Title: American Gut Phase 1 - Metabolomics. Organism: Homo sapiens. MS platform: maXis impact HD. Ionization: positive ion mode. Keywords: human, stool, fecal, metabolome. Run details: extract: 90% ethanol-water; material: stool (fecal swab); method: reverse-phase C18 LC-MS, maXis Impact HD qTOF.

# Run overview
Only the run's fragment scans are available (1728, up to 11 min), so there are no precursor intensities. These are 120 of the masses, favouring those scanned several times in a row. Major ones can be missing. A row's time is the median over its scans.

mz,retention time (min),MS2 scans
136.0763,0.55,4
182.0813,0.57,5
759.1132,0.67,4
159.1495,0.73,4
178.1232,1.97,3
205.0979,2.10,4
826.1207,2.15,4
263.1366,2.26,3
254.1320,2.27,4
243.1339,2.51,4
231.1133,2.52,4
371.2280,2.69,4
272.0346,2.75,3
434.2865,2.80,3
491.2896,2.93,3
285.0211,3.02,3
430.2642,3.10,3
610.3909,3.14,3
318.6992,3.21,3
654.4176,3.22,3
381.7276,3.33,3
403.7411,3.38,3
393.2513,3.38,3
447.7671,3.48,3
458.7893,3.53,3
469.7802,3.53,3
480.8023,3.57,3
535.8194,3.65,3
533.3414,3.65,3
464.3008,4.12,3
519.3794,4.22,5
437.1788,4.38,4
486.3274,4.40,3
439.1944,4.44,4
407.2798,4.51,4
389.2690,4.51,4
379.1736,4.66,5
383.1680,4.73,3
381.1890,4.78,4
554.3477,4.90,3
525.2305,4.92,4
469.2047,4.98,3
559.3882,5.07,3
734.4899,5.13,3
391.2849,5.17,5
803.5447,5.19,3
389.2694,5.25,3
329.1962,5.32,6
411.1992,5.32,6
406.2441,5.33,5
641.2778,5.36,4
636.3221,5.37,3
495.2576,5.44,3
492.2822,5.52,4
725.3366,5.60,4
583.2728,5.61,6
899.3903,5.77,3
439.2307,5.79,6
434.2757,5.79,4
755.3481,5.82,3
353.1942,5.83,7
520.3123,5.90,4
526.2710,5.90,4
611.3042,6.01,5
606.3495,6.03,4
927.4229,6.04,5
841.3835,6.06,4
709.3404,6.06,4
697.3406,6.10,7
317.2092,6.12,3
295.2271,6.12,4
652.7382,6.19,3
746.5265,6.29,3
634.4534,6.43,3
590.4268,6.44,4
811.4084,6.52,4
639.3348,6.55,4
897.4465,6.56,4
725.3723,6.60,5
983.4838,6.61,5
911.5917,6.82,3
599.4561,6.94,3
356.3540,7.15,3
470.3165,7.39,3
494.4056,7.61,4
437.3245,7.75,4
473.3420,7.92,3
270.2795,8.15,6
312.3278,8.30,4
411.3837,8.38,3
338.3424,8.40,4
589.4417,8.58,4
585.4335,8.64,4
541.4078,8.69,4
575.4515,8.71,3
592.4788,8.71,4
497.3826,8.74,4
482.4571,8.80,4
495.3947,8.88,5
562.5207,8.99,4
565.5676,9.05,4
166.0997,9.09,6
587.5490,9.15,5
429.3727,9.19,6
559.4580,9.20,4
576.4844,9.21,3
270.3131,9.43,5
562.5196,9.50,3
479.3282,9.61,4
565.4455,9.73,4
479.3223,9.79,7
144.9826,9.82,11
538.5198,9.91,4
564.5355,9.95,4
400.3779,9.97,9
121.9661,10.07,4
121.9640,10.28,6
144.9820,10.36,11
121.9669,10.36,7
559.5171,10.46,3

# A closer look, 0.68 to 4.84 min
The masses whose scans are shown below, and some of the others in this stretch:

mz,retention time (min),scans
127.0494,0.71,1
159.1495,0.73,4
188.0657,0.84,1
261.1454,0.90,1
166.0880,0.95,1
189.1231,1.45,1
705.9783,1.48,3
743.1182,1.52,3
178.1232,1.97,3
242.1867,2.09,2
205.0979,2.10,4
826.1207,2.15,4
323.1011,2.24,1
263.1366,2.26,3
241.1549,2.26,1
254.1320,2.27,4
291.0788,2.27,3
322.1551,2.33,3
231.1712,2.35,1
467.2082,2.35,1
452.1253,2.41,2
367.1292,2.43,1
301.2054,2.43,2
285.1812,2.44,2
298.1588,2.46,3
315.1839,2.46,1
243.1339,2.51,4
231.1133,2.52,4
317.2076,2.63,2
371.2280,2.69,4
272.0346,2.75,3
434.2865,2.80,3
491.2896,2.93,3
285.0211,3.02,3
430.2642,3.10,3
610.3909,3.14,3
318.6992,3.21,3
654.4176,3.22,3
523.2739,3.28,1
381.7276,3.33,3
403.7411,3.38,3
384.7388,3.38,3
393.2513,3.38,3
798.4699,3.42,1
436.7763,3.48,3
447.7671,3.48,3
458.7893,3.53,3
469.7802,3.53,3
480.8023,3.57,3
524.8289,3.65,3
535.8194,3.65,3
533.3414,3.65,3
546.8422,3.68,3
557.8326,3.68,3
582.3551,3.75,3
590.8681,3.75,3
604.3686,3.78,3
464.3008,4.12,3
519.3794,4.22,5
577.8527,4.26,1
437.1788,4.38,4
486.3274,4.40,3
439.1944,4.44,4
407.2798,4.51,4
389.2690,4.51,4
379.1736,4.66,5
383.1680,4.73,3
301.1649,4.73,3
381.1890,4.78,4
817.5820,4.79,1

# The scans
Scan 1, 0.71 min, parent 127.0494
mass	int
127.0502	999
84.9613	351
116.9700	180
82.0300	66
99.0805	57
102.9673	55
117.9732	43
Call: Best ion formula, uncertain: C5H7N2O2+. A better scan would help confirm this.

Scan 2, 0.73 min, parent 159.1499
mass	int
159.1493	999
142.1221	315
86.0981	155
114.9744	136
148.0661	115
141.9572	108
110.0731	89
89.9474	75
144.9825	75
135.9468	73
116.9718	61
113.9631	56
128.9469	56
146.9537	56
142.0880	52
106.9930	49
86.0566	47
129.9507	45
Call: Best ion formula, uncertain: C8H19N2O+.

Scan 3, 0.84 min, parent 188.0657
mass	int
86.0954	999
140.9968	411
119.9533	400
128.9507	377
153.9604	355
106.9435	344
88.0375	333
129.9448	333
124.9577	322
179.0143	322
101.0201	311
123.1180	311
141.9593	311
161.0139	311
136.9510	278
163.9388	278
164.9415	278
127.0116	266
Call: No confident match or formula.

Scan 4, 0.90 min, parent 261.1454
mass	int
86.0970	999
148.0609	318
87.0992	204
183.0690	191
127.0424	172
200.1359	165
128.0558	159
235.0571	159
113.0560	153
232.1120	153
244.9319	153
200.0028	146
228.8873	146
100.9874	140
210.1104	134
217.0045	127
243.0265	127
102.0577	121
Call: By mass alone: 86.0970 C5H12N+. Often a marker: 86.0970 (leucine or isoleucine immonium); isomers are possible. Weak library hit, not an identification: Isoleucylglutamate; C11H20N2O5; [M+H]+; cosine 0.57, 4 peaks.

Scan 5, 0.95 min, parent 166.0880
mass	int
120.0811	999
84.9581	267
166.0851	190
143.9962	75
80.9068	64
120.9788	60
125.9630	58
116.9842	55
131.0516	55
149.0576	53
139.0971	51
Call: By mass alone: 120.0811 C8H10N+. Often a marker: 120.0811 (phenylalanine immonium); isomers are possible.

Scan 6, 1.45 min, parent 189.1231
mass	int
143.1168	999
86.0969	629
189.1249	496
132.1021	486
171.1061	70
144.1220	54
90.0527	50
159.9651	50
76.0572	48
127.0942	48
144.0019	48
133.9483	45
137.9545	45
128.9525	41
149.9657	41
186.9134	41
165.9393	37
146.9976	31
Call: [M+H]+ of C8H16N2O3; probably Gly-Leu, CC(C)CC(NC(=O)CN)C(=O)O or a near isomer. A better scan would help confirm this. (p = 0.76).
Peak assignments:
  189.1249 precursor
  143.1168 C7H15N2O+
  132.1021 C6H14NO2+
  86.0969 C5H12N+

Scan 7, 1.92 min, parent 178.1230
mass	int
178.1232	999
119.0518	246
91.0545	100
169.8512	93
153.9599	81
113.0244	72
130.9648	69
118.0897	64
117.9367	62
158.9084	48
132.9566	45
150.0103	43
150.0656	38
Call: Best ion formula, uncertain: C11H16NO+.

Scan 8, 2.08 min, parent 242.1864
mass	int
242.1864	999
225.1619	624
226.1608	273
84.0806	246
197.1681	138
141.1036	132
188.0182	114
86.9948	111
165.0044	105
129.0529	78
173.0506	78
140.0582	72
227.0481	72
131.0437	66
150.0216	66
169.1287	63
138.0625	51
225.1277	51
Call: Composition C12H24N3O2+; not identified further. A better scan would help confirm this.

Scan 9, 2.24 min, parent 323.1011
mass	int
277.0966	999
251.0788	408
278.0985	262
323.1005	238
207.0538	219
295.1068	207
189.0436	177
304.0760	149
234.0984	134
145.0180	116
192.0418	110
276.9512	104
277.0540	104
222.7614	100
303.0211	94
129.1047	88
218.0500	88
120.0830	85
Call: Best ion formula, uncertain: C18H15N2O4+. A better scan would help confirm this. (p = 0.69).
Chance of each structure for C18H14N2O4 [M+H]+:
  CC(C(=O)O)N1C(=O)c2ccccc2N2C(=O)c3ccccc3C21 (in silico): 0.12
  other: 0.88
Peak assignments:
  323.1005 precursor
  295.1068 C17H15N2O3+
  277.0966 C17H13N2O2+
  207.0538 C13H7N2O+
  192.0418 C10H8O4+•

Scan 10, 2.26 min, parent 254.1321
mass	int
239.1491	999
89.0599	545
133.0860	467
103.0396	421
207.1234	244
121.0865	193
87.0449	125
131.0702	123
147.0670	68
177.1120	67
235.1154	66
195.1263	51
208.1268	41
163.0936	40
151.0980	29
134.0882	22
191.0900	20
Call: No annotation.

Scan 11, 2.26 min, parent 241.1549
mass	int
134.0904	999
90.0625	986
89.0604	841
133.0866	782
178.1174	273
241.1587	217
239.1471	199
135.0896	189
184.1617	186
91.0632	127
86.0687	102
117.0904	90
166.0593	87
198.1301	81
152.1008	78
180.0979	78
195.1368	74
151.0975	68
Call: By mass alone: 89.0604 C4H9O2+. Often a marker: 89.0604 (polyethylene glycol unit); isomers are possible.

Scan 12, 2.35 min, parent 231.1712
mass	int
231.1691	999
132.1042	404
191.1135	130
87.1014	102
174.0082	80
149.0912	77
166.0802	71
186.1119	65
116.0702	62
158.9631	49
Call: Best ion formula, uncertain: C11H23N2O3+. A better scan would help confirm this.

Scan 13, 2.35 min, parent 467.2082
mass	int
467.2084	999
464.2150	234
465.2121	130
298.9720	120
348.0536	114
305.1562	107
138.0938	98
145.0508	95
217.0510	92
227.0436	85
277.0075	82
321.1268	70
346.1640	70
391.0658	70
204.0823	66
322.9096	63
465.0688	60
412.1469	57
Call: Best ion formula, uncertain: C18H36NaO12+. A better scan would help confirm this.

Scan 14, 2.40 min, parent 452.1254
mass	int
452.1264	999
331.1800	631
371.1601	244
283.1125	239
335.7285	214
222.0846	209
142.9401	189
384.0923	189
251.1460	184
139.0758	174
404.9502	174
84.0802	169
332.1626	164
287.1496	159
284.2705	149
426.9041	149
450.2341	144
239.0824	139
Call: By mass alone: 139.0758 C8H11O2+, 84.0802 C5H10N+. Often a marker: 84.0802 (lysine or pipecolate immonium); isomers are possible.

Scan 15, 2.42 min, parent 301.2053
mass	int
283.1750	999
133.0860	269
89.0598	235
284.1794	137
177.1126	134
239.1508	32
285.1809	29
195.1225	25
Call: By mass alone: 89.0598 C4H9O2+. Often a marker: 89.0598 (polyethylene glycol unit); isomers are possible.

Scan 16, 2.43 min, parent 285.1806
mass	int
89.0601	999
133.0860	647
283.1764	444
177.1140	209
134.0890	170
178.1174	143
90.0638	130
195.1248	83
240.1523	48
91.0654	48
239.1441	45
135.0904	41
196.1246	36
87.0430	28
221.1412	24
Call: By mass alone: 89.0601 C4H9O2+. Often a marker: 89.0601 (polyethylene glycol unit); isomers are possible.

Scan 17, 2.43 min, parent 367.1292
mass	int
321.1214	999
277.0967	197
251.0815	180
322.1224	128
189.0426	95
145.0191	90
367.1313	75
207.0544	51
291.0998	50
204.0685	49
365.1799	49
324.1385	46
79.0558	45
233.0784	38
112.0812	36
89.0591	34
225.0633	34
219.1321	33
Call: C20H19N2O5+; most likely C20H18N2O5 as [M+H]+. No structure assigned. (p = 0.72).
Peak assignments:
  367.1313 precursor
  321.1214 C19H17N2O3+
  291.0998 C19H15O3+
  277.0967 C17H13N2O2+
  251.0815 C15H11N2O2+
  207.0544 C13H7N2O+

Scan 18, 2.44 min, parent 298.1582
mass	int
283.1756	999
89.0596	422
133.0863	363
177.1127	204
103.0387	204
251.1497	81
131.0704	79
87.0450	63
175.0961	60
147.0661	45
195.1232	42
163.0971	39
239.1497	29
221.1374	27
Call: By mass alone: 89.0596 C4H9O2+. Often a marker: 89.0596 (polyethylene glycol unit); isomers are possible.

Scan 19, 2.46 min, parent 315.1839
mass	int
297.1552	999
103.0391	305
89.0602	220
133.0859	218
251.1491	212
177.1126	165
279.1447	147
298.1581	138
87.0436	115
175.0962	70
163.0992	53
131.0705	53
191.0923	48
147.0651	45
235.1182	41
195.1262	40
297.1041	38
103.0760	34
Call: Likely magnesium adduct ion: MgC15H31O3S+. (p = 0.50)

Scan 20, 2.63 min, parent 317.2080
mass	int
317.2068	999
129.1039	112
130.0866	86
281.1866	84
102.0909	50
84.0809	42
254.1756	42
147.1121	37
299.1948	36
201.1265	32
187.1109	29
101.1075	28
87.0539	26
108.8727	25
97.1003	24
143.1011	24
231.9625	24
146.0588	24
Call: Best ion formula, uncertain: C15H29N2O5+. A better scan would help confirm this.

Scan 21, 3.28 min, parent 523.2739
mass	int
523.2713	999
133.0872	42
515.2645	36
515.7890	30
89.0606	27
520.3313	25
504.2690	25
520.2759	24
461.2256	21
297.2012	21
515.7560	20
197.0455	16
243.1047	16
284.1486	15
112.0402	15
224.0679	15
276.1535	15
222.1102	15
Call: Composition C22H44NaO12+; not identified further. Another ion of the same compound would help confirm this.

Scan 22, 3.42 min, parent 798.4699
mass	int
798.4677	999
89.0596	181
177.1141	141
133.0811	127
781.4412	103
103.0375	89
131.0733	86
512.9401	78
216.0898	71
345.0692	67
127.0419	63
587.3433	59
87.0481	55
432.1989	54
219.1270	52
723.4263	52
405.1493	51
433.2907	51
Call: Losses from the precursor: NH3 to 781.4412. By mass alone: 89.0596 C4H9O2+. Often a marker: 89.0596 (polyethylene glycol unit); isomers are possible.

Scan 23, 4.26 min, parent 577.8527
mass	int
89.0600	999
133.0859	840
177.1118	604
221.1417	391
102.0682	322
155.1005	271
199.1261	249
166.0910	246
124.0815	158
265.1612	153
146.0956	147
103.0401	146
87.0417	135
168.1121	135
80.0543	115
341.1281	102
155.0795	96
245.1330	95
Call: By mass alone: 168.1121 C8H14N3O+, 146.0956 C10H12N+, 89.0600 C4H9O2+. Often a marker: 89.0600 (polyethylene glycol unit); isomers are possible.

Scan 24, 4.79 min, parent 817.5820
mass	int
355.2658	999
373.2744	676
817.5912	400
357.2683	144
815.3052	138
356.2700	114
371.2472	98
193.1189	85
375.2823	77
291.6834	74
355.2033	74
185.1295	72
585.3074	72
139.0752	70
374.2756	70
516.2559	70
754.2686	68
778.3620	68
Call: Composition C48H81O10+; not identified further.

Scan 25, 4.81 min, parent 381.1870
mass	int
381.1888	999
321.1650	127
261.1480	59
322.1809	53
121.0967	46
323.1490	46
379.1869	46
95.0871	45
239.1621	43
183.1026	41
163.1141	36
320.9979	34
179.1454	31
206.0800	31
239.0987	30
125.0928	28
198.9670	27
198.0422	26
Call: Best ion formula, uncertain: C18H30NaO7+. A better scan would help confirm this.

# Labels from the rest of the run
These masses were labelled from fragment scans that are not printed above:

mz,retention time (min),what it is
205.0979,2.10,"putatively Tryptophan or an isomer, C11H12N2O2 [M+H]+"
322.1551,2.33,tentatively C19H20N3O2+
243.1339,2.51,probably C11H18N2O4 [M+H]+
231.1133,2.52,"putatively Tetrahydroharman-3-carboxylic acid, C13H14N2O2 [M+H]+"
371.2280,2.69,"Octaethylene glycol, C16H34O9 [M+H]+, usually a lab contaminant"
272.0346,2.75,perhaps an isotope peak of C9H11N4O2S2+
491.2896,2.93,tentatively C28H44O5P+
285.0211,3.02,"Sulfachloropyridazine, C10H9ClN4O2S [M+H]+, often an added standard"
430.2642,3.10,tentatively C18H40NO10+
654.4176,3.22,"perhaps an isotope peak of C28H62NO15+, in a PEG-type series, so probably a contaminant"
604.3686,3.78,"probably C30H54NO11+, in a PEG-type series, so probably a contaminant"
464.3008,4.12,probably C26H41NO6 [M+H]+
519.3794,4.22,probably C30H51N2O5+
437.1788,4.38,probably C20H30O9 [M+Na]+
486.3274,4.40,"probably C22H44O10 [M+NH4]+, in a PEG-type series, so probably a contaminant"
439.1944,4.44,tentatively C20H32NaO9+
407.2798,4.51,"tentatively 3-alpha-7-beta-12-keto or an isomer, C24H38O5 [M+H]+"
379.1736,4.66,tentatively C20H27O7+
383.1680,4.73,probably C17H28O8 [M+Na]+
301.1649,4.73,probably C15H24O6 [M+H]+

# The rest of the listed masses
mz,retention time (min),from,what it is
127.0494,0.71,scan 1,tentatively C5H7N2O2+
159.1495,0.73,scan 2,tentatively C8H19N2O+
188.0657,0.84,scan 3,unassigned
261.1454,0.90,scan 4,unassigned
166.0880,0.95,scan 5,unassigned
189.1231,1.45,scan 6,"likely Gly-Leu or an isomer, C8H16N2O3 [M+H]+"
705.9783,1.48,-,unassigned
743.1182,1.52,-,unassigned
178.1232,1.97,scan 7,tentatively C11H16NO+
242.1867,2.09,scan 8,probably C12H24N3O2+
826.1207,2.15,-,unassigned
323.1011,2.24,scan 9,tentatively C18H15N2O4+
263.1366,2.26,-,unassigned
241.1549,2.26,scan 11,unassigned
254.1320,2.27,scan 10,unassigned
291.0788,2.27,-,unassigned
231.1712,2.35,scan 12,tentatively C11H23N2O3+
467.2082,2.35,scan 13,tentatively C18H36NaO12+
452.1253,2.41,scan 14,unassigned
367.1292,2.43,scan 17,probably C20H18N2O5 [M+H]+
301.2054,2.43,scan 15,unassigned
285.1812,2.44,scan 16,unassigned
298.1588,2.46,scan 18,unassigned
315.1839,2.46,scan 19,probably a magnesium adduct ion
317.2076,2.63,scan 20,tentatively C15H29N2O5+
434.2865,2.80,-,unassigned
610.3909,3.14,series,"probably a PEG-type polymer or detergent, in a series 44.026 Da apart in neutral mass"
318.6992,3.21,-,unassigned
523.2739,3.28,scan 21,probably C22H44NaO12+
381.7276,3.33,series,"probably a PEG-type polymer or detergent, in a series 44.026 Da apart in neutral mass"
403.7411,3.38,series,"probably a PEG-type polymer or detergent, in a series 44.026 Da apart in neutral mass"
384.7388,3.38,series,"probably a PEG-type polymer or detergent, in a series 44.026 Da apart in neutral mass"
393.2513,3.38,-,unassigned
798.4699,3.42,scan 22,unassigned
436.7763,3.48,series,"probably a PEG-type polymer or detergent, in a series 44.026 Da apart in neutral mass"
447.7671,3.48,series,"probably a PEG-type polymer or detergent, in a series 44.026 Da apart in neutral mass"
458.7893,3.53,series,"probably a PEG-type polymer or detergent, in a series 44.026 Da apart in neutral mass"
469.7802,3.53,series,"probably a PEG-type polymer or detergent, in a series 44.026 Da apart in neutral mass"
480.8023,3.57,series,"probably a PEG-type polymer or detergent, in a series 44.026 Da apart in neutral mass"
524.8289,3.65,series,"probably a PEG-type polymer or detergent, in a series 44.026 Da apart in neutral mass"
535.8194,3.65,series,"probably a PEG-type polymer or detergent, in a series 44.026 Da apart in neutral mass"
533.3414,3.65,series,"probably a PEG-type polymer or detergent, in a series 44.026 Da apart in neutral mass"
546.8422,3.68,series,"probably a PEG-type polymer or detergent, in a series 44.026 Da apart in neutral mass"
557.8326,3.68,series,"probably a PEG-type polymer or detergent, in a series 44.026 Da apart in neutral mass"
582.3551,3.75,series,"probably a PEG-type polymer or detergent, in a series 44.026 Da apart in neutral mass"
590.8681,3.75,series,"probably a PEG-type polymer or detergent, in a series 44.026 Da apart in neutral mass"
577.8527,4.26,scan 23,unassigned
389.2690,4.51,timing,probably [M+H-H2O]+ of the molecule that gives 407.2798 (tentatively 3-alpha-7-beta-12-keto or an isomer)
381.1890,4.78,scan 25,tentatively C18H30NaO7+
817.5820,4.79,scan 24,probably C48H81O10+

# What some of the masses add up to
- At 4.51 min, 2 masses probably come from one molecule, tentatively 3-alpha-7-beta-12-keto or an isomer (C24H38O5): 407.2798 [M+H]+ and 389.2690 [M+H-H2O]+.